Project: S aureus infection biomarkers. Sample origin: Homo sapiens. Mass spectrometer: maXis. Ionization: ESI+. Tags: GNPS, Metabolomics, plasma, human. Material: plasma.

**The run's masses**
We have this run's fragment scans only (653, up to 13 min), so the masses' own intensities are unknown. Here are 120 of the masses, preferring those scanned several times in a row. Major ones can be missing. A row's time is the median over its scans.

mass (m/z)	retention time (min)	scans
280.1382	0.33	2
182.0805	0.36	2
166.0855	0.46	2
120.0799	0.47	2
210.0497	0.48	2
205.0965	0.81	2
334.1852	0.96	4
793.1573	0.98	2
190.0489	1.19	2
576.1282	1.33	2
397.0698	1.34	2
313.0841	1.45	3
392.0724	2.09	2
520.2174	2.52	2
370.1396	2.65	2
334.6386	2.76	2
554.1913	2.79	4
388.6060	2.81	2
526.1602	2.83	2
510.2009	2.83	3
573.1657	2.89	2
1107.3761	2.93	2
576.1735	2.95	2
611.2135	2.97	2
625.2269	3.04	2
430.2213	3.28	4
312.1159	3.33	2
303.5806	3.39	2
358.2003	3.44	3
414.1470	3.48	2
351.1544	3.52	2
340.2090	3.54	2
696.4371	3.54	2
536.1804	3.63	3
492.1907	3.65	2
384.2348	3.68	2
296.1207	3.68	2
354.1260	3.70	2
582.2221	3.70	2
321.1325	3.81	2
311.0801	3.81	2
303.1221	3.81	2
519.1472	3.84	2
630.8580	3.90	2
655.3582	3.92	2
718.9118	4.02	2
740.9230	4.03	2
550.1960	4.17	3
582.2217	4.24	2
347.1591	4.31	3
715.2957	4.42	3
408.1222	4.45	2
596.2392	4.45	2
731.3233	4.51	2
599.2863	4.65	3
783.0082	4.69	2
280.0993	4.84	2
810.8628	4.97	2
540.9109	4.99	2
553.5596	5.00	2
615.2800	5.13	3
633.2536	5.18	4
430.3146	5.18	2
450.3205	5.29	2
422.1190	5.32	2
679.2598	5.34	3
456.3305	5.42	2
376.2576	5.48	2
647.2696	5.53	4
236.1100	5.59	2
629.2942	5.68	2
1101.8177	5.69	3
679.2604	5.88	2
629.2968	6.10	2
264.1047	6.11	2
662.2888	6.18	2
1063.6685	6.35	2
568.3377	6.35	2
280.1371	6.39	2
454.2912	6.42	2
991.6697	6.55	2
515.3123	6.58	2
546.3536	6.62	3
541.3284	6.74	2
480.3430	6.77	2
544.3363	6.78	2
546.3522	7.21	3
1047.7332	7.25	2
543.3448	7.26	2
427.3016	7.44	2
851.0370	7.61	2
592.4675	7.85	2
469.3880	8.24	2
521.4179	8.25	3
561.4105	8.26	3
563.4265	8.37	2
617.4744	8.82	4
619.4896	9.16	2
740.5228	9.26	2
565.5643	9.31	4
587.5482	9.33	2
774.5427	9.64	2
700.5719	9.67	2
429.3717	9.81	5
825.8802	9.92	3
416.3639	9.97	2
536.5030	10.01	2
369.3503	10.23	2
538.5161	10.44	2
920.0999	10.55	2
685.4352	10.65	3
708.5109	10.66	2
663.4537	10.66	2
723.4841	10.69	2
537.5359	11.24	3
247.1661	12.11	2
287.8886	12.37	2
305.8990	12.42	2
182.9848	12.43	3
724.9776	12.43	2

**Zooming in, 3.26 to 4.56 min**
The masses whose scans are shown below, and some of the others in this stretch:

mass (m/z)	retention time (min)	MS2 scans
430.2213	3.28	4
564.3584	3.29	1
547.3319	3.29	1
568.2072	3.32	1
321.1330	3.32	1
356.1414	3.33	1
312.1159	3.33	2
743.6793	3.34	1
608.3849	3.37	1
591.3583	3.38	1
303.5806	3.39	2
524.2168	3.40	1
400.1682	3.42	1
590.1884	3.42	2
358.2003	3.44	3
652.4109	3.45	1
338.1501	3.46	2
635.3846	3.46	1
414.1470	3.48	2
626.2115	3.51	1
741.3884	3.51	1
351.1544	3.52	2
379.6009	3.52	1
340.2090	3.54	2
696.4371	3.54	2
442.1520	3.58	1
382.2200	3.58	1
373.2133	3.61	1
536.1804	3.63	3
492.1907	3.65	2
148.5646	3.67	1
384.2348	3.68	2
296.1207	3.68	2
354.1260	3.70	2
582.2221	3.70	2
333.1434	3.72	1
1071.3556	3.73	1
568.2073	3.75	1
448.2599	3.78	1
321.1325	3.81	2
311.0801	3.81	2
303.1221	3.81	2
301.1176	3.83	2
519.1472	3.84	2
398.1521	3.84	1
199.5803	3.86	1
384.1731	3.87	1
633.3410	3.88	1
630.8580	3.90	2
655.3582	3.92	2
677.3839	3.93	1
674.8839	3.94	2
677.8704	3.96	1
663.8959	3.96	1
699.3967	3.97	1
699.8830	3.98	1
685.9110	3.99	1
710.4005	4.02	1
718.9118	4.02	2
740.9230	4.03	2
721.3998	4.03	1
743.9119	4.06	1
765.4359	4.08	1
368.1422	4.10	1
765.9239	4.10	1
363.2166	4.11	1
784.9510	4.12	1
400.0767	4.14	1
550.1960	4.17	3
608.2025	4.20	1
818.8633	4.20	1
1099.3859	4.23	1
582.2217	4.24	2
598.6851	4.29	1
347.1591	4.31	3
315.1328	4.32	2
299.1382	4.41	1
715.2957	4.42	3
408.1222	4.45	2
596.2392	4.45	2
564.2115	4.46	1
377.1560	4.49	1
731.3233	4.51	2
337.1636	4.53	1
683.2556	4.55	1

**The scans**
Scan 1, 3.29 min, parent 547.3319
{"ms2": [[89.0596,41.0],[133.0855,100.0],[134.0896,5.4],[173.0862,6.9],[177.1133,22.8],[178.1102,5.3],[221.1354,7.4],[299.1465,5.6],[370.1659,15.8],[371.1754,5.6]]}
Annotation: Tentatively dodecaethylene glycol, OCCOCCOCCOCCOCCOCCOCCOCCOCCOCCOCCOCCO (C24H50O13, [M+H]+). Estimated probability 0.70.
Fragment ions:
  89.0596 C4H9O2+
  133.0855 C6H13O3+
  299.1465 C15H23O6+
Possible structures for C24H50O13 [M+H]+ (probability):
  0.70 dodecaethylene glycol, OCCOCCOCCOCCOCCOCCOCCOCCOCCOCCOCCOCCO
  0.04 OCCOCCOCCOCCOCCOCCCCOCCOCCOCCOCCOCCOO
  0.26 not listed

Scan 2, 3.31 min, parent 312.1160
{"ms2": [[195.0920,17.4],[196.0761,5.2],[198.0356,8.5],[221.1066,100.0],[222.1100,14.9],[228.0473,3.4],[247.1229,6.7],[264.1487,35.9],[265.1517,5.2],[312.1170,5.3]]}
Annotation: Likely 6-piperazin-1-ylbenzo[b][1,4]benzothiazepine 11-oxide, O=S1c2ccccc2N=C(N2CCNCC2)c2ccccc21 (C17H17N3OS, [M+H]+). Estimated probability 0.77. Likely class: Benzothiazepines.
Fragment ions:
  195.0920 C13H11N2+
  196.0761 C13H10NO+
  198.0356 C12H8NS+
  221.1066 C15H13N2+
  247.1229 C17H15N2+
  264.1487 C17H18N3+
  312.1170 C17H18N3OS+ (precursor)
Possible structures for C17H17N3OS [M+H]+ (probability):
  0.77 6-piperazin-1-ylbenzo[b][1,4]benzothiazepine 11-oxide, O=S1c2ccccc2N=C(N2CCNCC2)c2ccccc21
  0.23 not listed

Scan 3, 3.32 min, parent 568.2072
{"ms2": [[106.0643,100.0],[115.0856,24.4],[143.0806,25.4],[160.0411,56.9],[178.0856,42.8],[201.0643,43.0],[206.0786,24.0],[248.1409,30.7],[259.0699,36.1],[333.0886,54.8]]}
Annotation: Best ion formula, uncertain: C24H34N5O9S+. Estimated probability 0.55.
Fragment ions:
  106.0643 C7H8N+
  115.0856 C5H11N2O+
  143.0806 C6H11N2O2+
  160.0411 C6H10NO2S+
  178.0856 C10H12NO2+
  333.0886 C16H17N2O4S+

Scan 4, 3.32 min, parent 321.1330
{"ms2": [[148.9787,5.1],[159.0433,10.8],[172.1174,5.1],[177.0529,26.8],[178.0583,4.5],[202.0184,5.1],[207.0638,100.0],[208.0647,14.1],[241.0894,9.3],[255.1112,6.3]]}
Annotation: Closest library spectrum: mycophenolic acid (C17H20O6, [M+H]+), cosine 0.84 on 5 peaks; too weak to name it.

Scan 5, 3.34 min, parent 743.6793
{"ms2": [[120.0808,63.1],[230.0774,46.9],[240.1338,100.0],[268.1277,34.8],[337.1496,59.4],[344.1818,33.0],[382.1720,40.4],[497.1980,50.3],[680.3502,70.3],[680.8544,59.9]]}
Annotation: By mass alone: 120.0808 C8H10N+. Possible markers: 120.0808 (phenylalanine immonium).

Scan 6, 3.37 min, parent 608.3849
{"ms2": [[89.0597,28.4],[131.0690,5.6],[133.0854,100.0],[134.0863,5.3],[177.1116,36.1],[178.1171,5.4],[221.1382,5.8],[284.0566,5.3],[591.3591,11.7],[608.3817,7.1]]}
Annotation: [M+NH4]+ of C26H54O14. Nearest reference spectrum HO-PEG13-OH, OCCOCCOCCOCCOCCOCCOCCOCCOCCOCCOCCOCCOCCO; the fit is partial, so an isomer is as likely.
Fragment ions:
  89.0597 C4H9O2+
  133.0854 C6H13O3+
  177.1116 C8H17O4+
  221.1382 C10H21O5+
  608.3817 C26H58NO14+ (precursor)

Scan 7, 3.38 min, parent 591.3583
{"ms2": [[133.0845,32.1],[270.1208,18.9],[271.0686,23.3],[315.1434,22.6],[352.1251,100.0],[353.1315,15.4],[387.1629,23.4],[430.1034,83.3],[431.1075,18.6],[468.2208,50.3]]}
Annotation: Comes out with scan 6, and together they fit one molecule, C26H54O14, as [M+NH4]+ there and [M+H]+ here. So this ion is probably C26H55O14+.

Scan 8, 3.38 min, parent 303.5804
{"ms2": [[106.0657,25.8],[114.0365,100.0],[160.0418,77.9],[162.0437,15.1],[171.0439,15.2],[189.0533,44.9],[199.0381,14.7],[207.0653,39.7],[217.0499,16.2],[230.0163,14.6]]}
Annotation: No confident match or formula.

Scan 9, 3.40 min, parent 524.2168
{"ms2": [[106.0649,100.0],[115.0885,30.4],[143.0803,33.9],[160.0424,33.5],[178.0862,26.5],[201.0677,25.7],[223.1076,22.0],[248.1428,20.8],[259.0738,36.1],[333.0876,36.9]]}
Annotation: Best ion formula, uncertain: C23H34N5O7S+. Estimated probability 0.65.
Fragment ions:
  106.0649 C7H8N+
  143.0803 C6H11N2O2+
  160.0424 C6H10NO2S+
  178.0862 C10H12NO2+
  201.0677 C8H13N2O2S+
  223.1076 C11H15N2O3+

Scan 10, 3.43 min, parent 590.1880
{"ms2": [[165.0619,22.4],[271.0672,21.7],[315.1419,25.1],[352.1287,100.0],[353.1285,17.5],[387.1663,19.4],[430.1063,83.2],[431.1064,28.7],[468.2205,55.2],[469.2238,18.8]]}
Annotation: Unassigned.

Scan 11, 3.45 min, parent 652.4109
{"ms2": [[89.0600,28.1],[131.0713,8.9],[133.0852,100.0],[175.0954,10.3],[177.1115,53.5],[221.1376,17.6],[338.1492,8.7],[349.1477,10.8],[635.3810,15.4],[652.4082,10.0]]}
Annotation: Likely HO-PEG14-OH, OCCOCCOCCOCCOCCOCCOCCOCCOCCOCCOCCOCCOCCOCCO (C28H58O15, [M+NH4]+). Estimated probability 0.84. Likely class: Organooxygen compounds.
Fragment ions:
  89.0600 C4H9O2+
  133.0852 C6H13O3+
  175.0954 C8H15O4+
  177.1115 C8H17O4+
  221.1376 C10H21O5+
  349.1477 C15H25O9+
  635.3810 C28H59O15+
  652.4082 C28H62NO15+ (precursor)
Possible structures for C28H58O15 [M+NH4]+ (probability):
  0.84 HO-PEG14-OH, OCCOCCOCCOCCOCCOCCOCCOCCOCCOCCOCCOCCOCCOCCO
  0.16 not listed

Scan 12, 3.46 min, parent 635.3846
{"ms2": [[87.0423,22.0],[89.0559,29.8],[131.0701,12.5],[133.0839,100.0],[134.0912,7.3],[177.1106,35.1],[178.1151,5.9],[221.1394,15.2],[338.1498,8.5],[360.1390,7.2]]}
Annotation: Comes out with scan 11, and together they fit one molecule, C28H58O15, as [M+NH4]+ there and [M+H]+ here. So this ion is probably C28H59O15+.

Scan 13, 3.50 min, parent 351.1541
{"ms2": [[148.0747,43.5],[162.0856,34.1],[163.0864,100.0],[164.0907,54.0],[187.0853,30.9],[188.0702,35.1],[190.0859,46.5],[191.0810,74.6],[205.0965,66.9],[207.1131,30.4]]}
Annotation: Best ion formula, uncertain: C17H23N2O6+. This ion alone may not settle the call. Estimated probability 0.72.
Fragment ions:
  148.0747 C9H10NO+
  163.0864 C9H11N2O+
  164.0907 C6H14NO4+
  187.0853 C11H11N2O+
  188.0702 C11H10NO2+
  190.0859 C11H12NO2+
  191.0810 C10H11N2O2+
  205.0965 C11H13N2O2+
  207.1131 C11H15N2O2+

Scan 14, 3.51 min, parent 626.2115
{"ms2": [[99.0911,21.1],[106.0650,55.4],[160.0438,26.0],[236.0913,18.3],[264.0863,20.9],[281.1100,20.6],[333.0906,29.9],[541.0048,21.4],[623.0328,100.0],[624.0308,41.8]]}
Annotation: By mass alone: 106.0650 C7H8N+, 99.0911 C5H11N2+.

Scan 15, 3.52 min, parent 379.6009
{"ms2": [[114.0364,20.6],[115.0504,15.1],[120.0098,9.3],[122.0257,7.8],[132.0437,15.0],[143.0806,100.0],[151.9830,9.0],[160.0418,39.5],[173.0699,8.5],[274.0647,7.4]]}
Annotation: By mass alone: 143.0806 C6H11N2O2+.

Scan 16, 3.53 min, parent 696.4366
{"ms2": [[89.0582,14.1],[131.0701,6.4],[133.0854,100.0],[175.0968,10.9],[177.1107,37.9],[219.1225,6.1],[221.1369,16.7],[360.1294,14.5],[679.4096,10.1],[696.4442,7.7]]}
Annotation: Tentatively HO-PEG15-OH, OCCOCCOCCOCCOCCOCCOCCOCCOCCOCCOCCOCCOCCOCCOCCO (C30H62O16, [M+NH4]+). Estimated probability 0.69. Likely class: Organooxygen compounds.
Fragment ions:
  131.0701 C6H11O3+
  133.0854 C6H13O3+
  175.0968 C8H15O4+
  177.1107 C8H17O4+
  219.1225 C10H19O5+
  221.1369 C10H21O5+
  360.1294 C15H22NO9+
  679.4096 C30H63O16+
Possible structures for C30H62O16 [M+NH4]+ (probability):
  0.69 HO-PEG15-OH, OCCOCCOCCOCCOCCOCCOCCOCCOCCOCCOCCOCCOCCOCCOCCO
  0.31 not listed

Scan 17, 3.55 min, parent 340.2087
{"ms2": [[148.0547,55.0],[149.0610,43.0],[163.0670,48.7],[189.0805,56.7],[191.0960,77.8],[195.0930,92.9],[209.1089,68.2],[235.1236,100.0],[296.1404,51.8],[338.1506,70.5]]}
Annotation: No confident match or formula.

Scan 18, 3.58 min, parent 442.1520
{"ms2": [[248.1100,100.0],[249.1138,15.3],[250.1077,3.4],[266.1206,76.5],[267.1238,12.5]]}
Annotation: Tentative formulas, best first: C20H28NO8S+, score 0.46. Neutral losses: C6H8O6 to 266.1206.

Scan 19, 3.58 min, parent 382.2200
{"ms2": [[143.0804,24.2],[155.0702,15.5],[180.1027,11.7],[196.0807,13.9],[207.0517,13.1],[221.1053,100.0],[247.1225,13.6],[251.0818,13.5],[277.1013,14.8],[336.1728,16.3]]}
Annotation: By mass alone: 155.0702 C8H11O3+, 143.0804 C6H11N2O2+.

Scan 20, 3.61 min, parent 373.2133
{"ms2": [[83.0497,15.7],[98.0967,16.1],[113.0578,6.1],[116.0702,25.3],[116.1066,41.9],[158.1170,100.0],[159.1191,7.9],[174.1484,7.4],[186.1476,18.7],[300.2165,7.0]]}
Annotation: By mass alone: 116.0702 C5H10NO2+, 98.0967 C6H12N+, 83.0497 C5H7O+.

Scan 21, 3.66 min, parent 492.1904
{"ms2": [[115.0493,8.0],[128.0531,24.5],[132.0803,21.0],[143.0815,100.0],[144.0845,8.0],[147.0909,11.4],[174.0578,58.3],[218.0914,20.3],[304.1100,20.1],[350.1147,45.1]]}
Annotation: Likely CCN1CCN(C(=O)NC(C(=O)NCC2NC(C(=O)O)C(C)(C)S2)c2ccccc2)C(=O)C1=O (C22H29N5O6S, [M+H]+). Estimated probability 0.74. Likely class: Carboxylic acids and derivatives.
Fragment ions:
  115.0493 C4H7N2O2+
  128.0531 C6H10NS+
  132.0803 C9H10N+
  143.0815 C6H11N2O2+
  147.0909 C9H11N2+
  174.0578 C7H12NO2S+
  218.0914 C11H12N3O2+
  304.1100 C15H18N3O2S+
  350.1147 C16H20N3O4S+
Possible structures for C22H29N5O6S [M+H]+ (probability):
  0.74 CCN1CCN(C(=O)NC(C(=O)NCC2NC(C(=O)O)C(C)(C)S2)c2ccccc2)C(=O)C1=O
  0.26 not listed

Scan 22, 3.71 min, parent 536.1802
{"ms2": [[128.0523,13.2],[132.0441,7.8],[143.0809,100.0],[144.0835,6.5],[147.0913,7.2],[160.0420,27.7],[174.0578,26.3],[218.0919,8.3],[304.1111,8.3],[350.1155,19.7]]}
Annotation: [M+H]+ of C23H29N5O8S; a weak lead is CCN1CCN(C(=O)NC(C(=O)NC(C(=O)O)C2NC(C(=O)O)C(C)(C)S2)c2ccccc2)C(=O)C1=O or something close to it. Estimated probability 0.69. Likely class: Carboxylic acids and derivatives.
Fragment ions:
  128.0523 C6H10NS+
  132.0441 C8H6NO+
  143.0809 C6H11N2O2+
  147.0913 C9H11N2+
  160.0420 C6H10NO2S+
  174.0578 C7H12NO2S+
  218.0919 C11H12N3O2+
  350.1155 C16H20N3O4S+

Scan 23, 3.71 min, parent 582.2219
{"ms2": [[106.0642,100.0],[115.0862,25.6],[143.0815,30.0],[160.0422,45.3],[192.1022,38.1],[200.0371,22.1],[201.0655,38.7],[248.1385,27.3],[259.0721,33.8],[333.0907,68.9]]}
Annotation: C25H36N5O9S+; most likely C25H35N5O9S as [M+H]+. No structure assigned. Estimated probability 0.75.
Fragment ions:
  106.0642 C7H8N+
  115.0862 C5H11N2O+
  143.0815 C6H11N2O2+
  160.0422 C6H10NO2S+
  192.1022 C11H14NO2+
  200.0371 C8H10NO3S+
  248.1385 C13H18N3O2+
Possible structures for C25H35N5O9S [M+H]+ (probability):
  0.15 CCOC(=O)C(NC(=O)C(NC(=O)NCCN(CC)C(=O)C(=O)O)c1ccccc1)C1NC(C(=O)O)C(C)(C)S1 (in silico)
  0.85 not listed

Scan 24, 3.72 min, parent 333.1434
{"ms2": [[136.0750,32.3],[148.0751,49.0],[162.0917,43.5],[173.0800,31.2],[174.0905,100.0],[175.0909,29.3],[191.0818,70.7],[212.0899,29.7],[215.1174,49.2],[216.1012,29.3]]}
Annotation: Best ion formula, uncertain: C17H21N2O5+. Estimated probability 0.52.
Fragment ions:
  136.0750 C8H10NO+
  148.0751 C9H10NO+
  162.0917 C10H12NO+
  173.0800 C8H13O4+
  174.0905 C11H12NO+
  191.0818 C10H11N2O2+
  212.0899 C10H14NO4+
  215.1174 C13H15N2O+
  216.1012 C13H14NO2+

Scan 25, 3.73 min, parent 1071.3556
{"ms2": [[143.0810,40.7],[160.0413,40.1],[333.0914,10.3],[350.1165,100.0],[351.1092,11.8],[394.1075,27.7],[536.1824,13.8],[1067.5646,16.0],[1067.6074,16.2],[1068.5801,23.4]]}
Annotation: Best ion formula, uncertain: C46H59N10O16S2+. A better scan would help confirm this. Estimated probability 0.85.
Fragment ions:
  143.0810 C6H11N2O2+
  160.0413 C6H10NO2S+

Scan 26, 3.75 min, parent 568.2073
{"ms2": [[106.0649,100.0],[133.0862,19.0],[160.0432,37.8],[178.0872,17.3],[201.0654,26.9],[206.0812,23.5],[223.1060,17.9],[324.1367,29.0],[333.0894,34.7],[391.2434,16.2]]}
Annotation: By mass alone: 133.0862 C6H13O3+, 106.0649 C7H8N+. Possible markers: 133.0862 (polyethylene glycol unit).

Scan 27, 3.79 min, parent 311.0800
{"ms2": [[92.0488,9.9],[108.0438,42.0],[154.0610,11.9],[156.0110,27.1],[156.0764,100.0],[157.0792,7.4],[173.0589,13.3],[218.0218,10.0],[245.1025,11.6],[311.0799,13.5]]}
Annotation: Likely Sulfadimethoxine, COc1cc(NS(=O)(=O)c2ccc(N)cc2)nc(OC)n1 (C12H14N4O4S, [M+H]+). Estimated probability 0.78. Likely class: Benzene and substituted derivatives.
Fragment ions:
  92.0488 C6H6N+
  108.0438 C6H6NO+
  154.0610 C6H8N3O2+
  156.0110 C6H6NO2S+
  156.0764 C6H10N3O2+
  218.0218 C6H8N3O4S+
  245.1025 C12H13N4O2+
  311.0799 C12H15N4O4S+ (precursor)
Possible structures for C12H14N4O4S [M+H]+ (probability):
  0.78 Sulfadimethoxine, COc1cc(NS(=O)(=O)c2ccc(N)cc2)nc(OC)n1
  0.09 sulphamoprine, COc1cc(OC)nc(NS(=O)(=O)c2ccc(N)cc2)n1
  0.05 Sulfadoxine, COc1ncnc(NS(=O)(=O)c2ccc(N)cc2)c1OC
  0.08 not listed

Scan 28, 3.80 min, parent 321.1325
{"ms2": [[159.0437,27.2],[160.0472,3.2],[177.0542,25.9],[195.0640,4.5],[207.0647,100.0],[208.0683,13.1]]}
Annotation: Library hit: mycophenolic acid; C17H20O6; [M+H]+; COc1c(C)c2c(c(O)c1CC=C(C)CCC(=O)O)C(=O)OC2. Class: Organoheterocyclic compounds / Isocoumarans.
Fragment ions:
  159.0437 C10H7O2+
  177.0542 C10H9O3+
  195.0640 C10H11O4+
  207.0647 C11H11O4+

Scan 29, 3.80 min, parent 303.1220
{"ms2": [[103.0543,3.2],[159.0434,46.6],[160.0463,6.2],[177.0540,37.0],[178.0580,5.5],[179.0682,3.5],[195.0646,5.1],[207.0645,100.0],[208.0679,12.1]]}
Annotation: Comes out with scan 28, and together they fit one molecule, C17H20O6, as [M+H]+ there and [M+H-H2O]+ here. Tentatively mycophenolic acid, COc1c(C)c2c(c(O)c1CC=C(C)CCC(=O)O)C(=O)OC2 (C17H20O6, [M+H-H2O]+). Estimated probability 0.55. Likely class: Isocoumarans.
Fragment ions:
  159.0434 C10H7O2+
  177.0540 C10H9O3+
  195.0646 C10H11O4+
  207.0645 C11H11O4+
Possible structures for C17H20O6 [M+H-H2O]+ (probability):
  0.55 mycophenolic acid, COc1c(C)c2c(c(O)c1CC=C(C)CCC(=O)O)C(=O)OC2
  0.03 COc1c(C)c2c(c(O)c1CC=C(C)CCC(=O)O)CC(=O)O2
  0.42 not listed

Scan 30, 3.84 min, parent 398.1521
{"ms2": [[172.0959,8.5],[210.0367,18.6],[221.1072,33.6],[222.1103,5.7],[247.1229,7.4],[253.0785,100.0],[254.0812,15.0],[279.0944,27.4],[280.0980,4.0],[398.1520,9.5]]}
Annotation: Likely O=C(O)COCCN1CCN(C2=Nc3ccccc3Sc3ccccc32)CC1 (C21H23N3O3S, [M+H]+). Estimated probability 0.74. Likely class: Benzothiazepines.
Fragment ions:
  172.0959 C8H14NO3+
  210.0367 C13H8NS+
  221.1072 C15H13N2+
  247.1229 C17H15N2+
  253.0785 C15H13N2S+
  279.0944 C17H15N2S+
  398.1520 C21H24N3O3S+ (precursor)
Possible structures for C21H23N3O3S [M+H]+ (probability):
  0.74 O=C(O)COCCN1CCN(C2=Nc3ccccc3Sc3ccccc32)CC1
  0.26 not listed

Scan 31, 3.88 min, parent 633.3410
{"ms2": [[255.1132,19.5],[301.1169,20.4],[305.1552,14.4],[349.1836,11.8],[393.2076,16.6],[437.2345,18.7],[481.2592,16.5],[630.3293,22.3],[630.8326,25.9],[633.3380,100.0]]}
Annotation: No confident match or formula.

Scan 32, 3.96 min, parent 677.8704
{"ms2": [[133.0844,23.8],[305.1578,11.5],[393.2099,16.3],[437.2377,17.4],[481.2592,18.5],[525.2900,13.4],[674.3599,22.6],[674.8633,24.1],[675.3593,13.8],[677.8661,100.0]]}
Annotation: No annotation.

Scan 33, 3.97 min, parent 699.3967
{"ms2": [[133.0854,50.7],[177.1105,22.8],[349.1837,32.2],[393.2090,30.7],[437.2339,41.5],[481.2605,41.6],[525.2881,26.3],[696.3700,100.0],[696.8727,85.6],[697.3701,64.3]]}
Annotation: No confident match or formula.

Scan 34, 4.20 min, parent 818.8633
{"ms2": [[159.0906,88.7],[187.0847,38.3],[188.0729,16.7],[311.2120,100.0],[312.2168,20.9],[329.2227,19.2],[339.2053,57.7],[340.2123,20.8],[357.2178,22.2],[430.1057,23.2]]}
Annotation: By mass alone: 159.0906 C10H11N2+. Possible markers: 159.0906 (tryptophan immonium).

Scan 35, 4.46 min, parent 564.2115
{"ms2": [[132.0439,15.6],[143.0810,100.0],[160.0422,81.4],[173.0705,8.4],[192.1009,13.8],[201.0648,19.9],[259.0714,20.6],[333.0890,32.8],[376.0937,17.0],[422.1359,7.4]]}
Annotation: C25H34N5O8S+; most likely C25H33N5O8S as [M+H]+. No structure assigned. Estimated probability 0.92. Likely class: Carboxylic acids and derivatives.
Fragment ions:
  132.0439 C8H6NO+
  143.0810 C6H11N2O2+
  160.0422 C6H10NO2S+
  173.0705 C10H9N2O+
  192.1009 C11H14NO2+
  259.0714 C13H11N2O4+
  333.0890 C16H17N2O4S+
  376.0937 C17H18N3O5S+
  422.1359 C19H24N3O6S+
Possible structures for C25H33N5O8S [M+H]+ (probability):
  0.22 CCOC(=O)C(NC(=O)C(NC(=O)N1CCN(CC)C(=O)C1=O)c1ccccc1)C1NC(C(=O)O)C(C)(C)S1 (in silico)
  0.78 not listed

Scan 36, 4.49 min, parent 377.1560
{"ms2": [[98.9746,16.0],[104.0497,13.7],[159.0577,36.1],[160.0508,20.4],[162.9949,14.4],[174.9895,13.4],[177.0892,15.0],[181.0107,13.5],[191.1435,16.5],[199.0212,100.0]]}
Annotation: Best ion formula, uncertain: C18H26NaO7+. A better scan would help confirm this.

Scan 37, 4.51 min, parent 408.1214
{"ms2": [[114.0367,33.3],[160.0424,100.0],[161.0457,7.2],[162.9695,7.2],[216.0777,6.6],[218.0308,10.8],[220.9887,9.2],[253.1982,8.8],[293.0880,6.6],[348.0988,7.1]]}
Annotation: C18H22N3O6S+; most likely C18H21N3O6S as [M+H]+. No structure assigned. Estimated probability 0.94.
Fragment ions:
  114.0367 C5H8NS+
  160.0424 C6H10NO2S+
  162.9695 C4H3O5S+
  218.0308 C10H6N2O4+•
  348.0988 C16H18N3O4S+

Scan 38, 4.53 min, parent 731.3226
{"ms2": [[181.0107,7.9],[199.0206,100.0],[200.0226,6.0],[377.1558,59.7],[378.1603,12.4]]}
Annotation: Best ion formula, uncertain: C36H52NaO14+. Estimated probability 0.79.
Fragment ions:
  181.0107 C6H6NaO5+
  199.0206 C6H8NaO6+

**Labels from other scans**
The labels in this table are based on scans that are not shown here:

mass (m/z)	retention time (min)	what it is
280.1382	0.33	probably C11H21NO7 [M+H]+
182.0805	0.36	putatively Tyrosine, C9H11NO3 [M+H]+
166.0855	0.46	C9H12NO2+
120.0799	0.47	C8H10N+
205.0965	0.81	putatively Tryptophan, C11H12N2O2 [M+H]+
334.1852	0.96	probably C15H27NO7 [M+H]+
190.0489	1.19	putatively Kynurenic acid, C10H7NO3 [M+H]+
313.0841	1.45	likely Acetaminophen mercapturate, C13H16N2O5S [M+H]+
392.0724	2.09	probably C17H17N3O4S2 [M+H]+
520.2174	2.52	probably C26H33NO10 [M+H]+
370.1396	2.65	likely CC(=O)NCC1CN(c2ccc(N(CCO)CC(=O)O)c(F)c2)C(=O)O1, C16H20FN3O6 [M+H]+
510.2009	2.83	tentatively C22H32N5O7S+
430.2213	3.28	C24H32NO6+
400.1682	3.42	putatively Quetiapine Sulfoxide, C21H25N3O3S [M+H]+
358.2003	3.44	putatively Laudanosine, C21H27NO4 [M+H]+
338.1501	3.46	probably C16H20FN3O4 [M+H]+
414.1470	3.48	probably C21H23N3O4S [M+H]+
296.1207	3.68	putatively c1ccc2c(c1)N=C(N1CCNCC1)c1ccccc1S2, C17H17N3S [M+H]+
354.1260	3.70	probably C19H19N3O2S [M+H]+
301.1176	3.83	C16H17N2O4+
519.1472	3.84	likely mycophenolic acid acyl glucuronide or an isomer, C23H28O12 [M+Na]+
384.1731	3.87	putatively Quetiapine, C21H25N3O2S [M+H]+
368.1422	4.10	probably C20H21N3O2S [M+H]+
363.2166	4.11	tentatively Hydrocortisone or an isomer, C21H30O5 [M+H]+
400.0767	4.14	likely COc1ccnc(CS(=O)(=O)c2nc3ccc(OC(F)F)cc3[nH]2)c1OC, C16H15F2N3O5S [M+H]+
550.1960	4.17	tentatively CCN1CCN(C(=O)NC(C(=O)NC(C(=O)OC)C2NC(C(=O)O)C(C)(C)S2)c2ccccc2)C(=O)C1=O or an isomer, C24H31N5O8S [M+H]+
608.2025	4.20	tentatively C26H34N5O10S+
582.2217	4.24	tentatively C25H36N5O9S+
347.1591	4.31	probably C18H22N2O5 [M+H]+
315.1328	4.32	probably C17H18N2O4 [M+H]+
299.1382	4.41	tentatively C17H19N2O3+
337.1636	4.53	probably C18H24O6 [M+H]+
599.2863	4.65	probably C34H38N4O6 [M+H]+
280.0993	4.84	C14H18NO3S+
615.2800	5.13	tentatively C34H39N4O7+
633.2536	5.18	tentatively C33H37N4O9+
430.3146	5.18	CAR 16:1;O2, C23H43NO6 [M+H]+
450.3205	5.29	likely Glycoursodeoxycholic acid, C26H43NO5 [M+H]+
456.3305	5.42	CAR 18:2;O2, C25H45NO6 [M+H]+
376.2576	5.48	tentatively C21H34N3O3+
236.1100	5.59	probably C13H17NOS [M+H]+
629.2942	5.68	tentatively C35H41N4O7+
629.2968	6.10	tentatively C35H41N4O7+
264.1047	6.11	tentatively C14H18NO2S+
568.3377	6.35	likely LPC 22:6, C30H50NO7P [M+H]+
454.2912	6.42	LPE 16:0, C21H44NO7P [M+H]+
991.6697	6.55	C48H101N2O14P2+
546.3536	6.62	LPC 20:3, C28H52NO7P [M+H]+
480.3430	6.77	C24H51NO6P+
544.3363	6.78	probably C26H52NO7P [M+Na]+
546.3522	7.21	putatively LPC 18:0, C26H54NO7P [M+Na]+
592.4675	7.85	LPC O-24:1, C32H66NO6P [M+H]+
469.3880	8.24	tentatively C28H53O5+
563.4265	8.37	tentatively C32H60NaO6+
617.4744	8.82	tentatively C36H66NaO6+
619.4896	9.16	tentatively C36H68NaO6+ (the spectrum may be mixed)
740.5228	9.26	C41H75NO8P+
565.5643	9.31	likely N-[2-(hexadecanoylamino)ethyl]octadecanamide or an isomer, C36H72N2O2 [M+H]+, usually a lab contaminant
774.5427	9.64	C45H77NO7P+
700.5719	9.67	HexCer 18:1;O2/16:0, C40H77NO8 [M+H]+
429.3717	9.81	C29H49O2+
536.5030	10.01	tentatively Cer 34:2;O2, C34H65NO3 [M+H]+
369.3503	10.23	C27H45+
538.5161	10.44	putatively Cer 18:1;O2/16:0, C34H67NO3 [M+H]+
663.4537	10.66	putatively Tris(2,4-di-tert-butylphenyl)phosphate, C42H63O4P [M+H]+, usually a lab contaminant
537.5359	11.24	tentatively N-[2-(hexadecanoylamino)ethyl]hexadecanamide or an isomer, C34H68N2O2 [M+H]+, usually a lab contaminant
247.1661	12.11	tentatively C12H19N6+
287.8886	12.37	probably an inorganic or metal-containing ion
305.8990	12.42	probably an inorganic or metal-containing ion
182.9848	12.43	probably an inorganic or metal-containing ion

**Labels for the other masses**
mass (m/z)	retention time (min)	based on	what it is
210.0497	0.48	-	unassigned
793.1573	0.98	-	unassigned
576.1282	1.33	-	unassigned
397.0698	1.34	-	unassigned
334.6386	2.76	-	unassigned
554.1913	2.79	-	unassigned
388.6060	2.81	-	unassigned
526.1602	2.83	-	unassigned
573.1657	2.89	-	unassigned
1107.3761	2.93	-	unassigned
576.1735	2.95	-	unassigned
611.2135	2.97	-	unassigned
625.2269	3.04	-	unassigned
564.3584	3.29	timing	probably [M+NH4]+ of the molecule that gives 547.3319 (tentatively dodecaethylene glycol), usually a lab contaminant
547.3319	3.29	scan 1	tentatively dodecaethylene glycol, C24H50O13 [M+H]+, usually a lab contaminant
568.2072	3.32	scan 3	tentatively C24H34N5O9S+
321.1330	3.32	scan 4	unassigned
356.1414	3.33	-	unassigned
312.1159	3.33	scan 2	likely 6-piperazin-1-ylbenzo[b][1,4]benzothiazepine 11-oxide, C17H17N3OS [M+H]+
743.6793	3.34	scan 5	unassigned
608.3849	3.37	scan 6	tentatively HO-PEG13-OH or an isomer, C26H54O14 [M+NH4]+, usually a lab contaminant
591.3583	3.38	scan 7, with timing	probably [M+H]+ of the molecule that gives 608.3849 (tentatively HO-PEG13-OH or an isomer), usually a lab contaminant
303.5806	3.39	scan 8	unassigned
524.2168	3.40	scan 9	tentatively C23H34N5O7S+
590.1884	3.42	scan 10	unassigned
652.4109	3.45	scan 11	likely HO-PEG14-OH, C28H58O15 [M+NH4]+, usually a lab contaminant
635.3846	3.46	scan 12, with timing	probably [M+H]+ of the molecule that gives 652.4109 (likely HO-PEG14-OH), usually a lab contaminant
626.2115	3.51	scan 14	unassigned
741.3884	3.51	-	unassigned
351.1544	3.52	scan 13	tentatively C17H23N2O6+
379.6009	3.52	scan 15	unassigned
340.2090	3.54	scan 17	unassigned
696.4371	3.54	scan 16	tentatively HO-PEG15-OH, C30H62O16 [M+NH4]+, usually a lab contaminant
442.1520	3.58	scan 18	unassigned
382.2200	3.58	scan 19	unassigned
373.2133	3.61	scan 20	unassigned
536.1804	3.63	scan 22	tentatively CCN1CCN(C(=O)NC(C(=O)NC(C(=O)O)C2NC(C(=O)O)C(C)(C)S2)c2ccccc2)C(=O)C1=O or an isomer, C23H29N5O8S [M+H]+
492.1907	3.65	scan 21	likely CCN1CCN(C(=O)NC(C(=O)NCC2NC(C(=O)O)C(C)(C)S2)c2ccccc2)C(=O)C1=O, C22H29N5O6S [M+H]+
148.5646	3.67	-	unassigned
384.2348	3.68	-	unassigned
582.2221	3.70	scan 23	probably C25H35N5O9S [M+H]+
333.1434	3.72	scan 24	tentatively C17H21N2O5+
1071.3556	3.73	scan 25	tentatively C46H59N10O16S2+
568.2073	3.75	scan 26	unassigned
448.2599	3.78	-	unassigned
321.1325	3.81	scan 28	putatively mycophenolic acid, C17H20O6 [M+H]+
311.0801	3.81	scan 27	likely Sulfadimethoxine, C12H14N4O4S [M+H]+, often an added standard
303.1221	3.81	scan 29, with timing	probably [M+H-H2O]+ of the molecule that gives 321.1325 (putatively mycophenolic acid)
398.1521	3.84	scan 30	likely O=C(O)COCCN1CCN(C2=Nc3ccccc3Sc3ccccc32)CC1, C21H23N3O3S [M+H]+
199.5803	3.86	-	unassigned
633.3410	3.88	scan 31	unassigned
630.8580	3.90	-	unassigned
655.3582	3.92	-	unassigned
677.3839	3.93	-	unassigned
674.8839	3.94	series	probably an ethoxylated polymer, one of a series with steps of C2H4O
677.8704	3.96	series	probably an ethoxylated polymer, one of a series with steps of C2H4O
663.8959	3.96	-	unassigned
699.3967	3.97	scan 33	unassigned
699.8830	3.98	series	probably an ethoxylated polymer, one of a series with steps of C2H4O
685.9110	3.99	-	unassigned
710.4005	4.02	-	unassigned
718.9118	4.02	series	probably an ethoxylated polymer, one of a series with steps of C2H4O
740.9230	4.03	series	probably an ethoxylated polymer, one of a series with steps of C2H4O
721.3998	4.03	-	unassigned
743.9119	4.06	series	probably an ethoxylated polymer, one of a series with steps of C2H4O
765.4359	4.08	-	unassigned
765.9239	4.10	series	probably an ethoxylated polymer, one of a series with steps of C2H4O
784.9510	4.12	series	probably an ethoxylated polymer, one of a series with steps of C2H4O
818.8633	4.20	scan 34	unassigned
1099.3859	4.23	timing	probably [2M+H]+ of the molecule that gives 550.1960 (C24H31N5O8S)
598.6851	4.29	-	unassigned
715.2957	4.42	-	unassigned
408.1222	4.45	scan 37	probably C18H21N3O6S [M+H]+
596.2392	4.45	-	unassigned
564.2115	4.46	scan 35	probably C25H33N5O8S [M+H]+
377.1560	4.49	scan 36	tentatively C18H26NaO7+
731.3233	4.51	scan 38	tentatively C36H52NaO14+
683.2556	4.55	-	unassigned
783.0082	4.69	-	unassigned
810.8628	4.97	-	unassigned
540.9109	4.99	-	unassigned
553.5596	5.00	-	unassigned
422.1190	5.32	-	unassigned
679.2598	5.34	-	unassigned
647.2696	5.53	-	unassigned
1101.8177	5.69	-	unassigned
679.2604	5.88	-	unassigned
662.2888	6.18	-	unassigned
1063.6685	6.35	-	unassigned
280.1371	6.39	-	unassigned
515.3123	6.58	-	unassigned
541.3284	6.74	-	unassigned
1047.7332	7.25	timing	probably [2M+H]+ of the molecule that gives 546.3522 (putatively LPC 18:0)
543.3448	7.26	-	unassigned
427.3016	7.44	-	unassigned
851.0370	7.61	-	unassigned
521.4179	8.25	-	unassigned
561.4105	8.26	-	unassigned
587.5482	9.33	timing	probably [M+Na]+ of the molecule that gives 565.5643 (likely N-[2-(hexadecanoylamino)ethyl]octadecanamide or an isomer), usually a lab contaminant
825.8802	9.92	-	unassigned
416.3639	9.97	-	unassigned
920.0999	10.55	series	probably an ethoxylated polymer, one of a series with steps of C2H4O
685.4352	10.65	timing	probably [M+Na]+ of the molecule that gives 663.4537 (putatively Tris(2,4-di-tert-butylphenyl)phosphate), usually a lab contaminant
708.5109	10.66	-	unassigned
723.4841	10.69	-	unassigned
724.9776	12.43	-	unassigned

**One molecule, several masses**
- At 3.29 min, 2 masses probably come from one molecule, tentatively dodecaethylene glycol (C24H50O13), usually a lab contaminant: 547.3319 [M+H]+ and 564.3584 [M+NH4]+.
- At 3.37 min, 2 masses probably come from one molecule, tentatively HO-PEG13-OH or an isomer (C26H54O14), usually a lab contaminant: 608.3849 [M+NH4]+ and 591.3583 [M+H]+.
- At 3.45 min, 2 masses probably come from one molecule, likely HO-PEG14-OH (C28H58O15), usually a lab contaminant: 652.4109 [M+NH4]+ and 635.3846 [M+H]+.
- At 3.81 min, 2 masses probably come from one molecule, putatively mycophenolic acid (C17H20O6): 321.1325 [M+H]+ and 303.1221 [M+H-H2O]+.
- At 4.17 min, 2 masses probably come from one molecule, tentatively CCN1CCN(C(=O)NC(C(=O)NC(C(=O)OC)C2NC(C(=O)O)C(C)(C)S2)c2ccccc2)C(=O)C1=O or an isomer (C24H31N5O8S): 550.1960 [M+H]+ and 1099.3859 [2M+H]+.
- At 7.21 min, 2 masses probably come from one molecule, putatively LPC 18:0 (C26H54NO7P): 546.3522 [M+Na]+ and 1047.7332 [2M+H]+.
- At 9.31 min, 2 masses probably come from one molecule, likely N-[2-(hexadecanoylamino)ethyl]octadecanamide or an isomer (C36H72N2O2), usually a lab contaminant: 565.5643 [M+H]+ and 587.5482 [M+Na]+.
- At 10.66 min, 2 masses probably come from one molecule, putatively Tris(2,4-di-tert-butylphenyl)phosphate (C42H63O4P), usually a lab contaminant: 663.4537 [M+H]+ and 685.4352 [M+Na]+.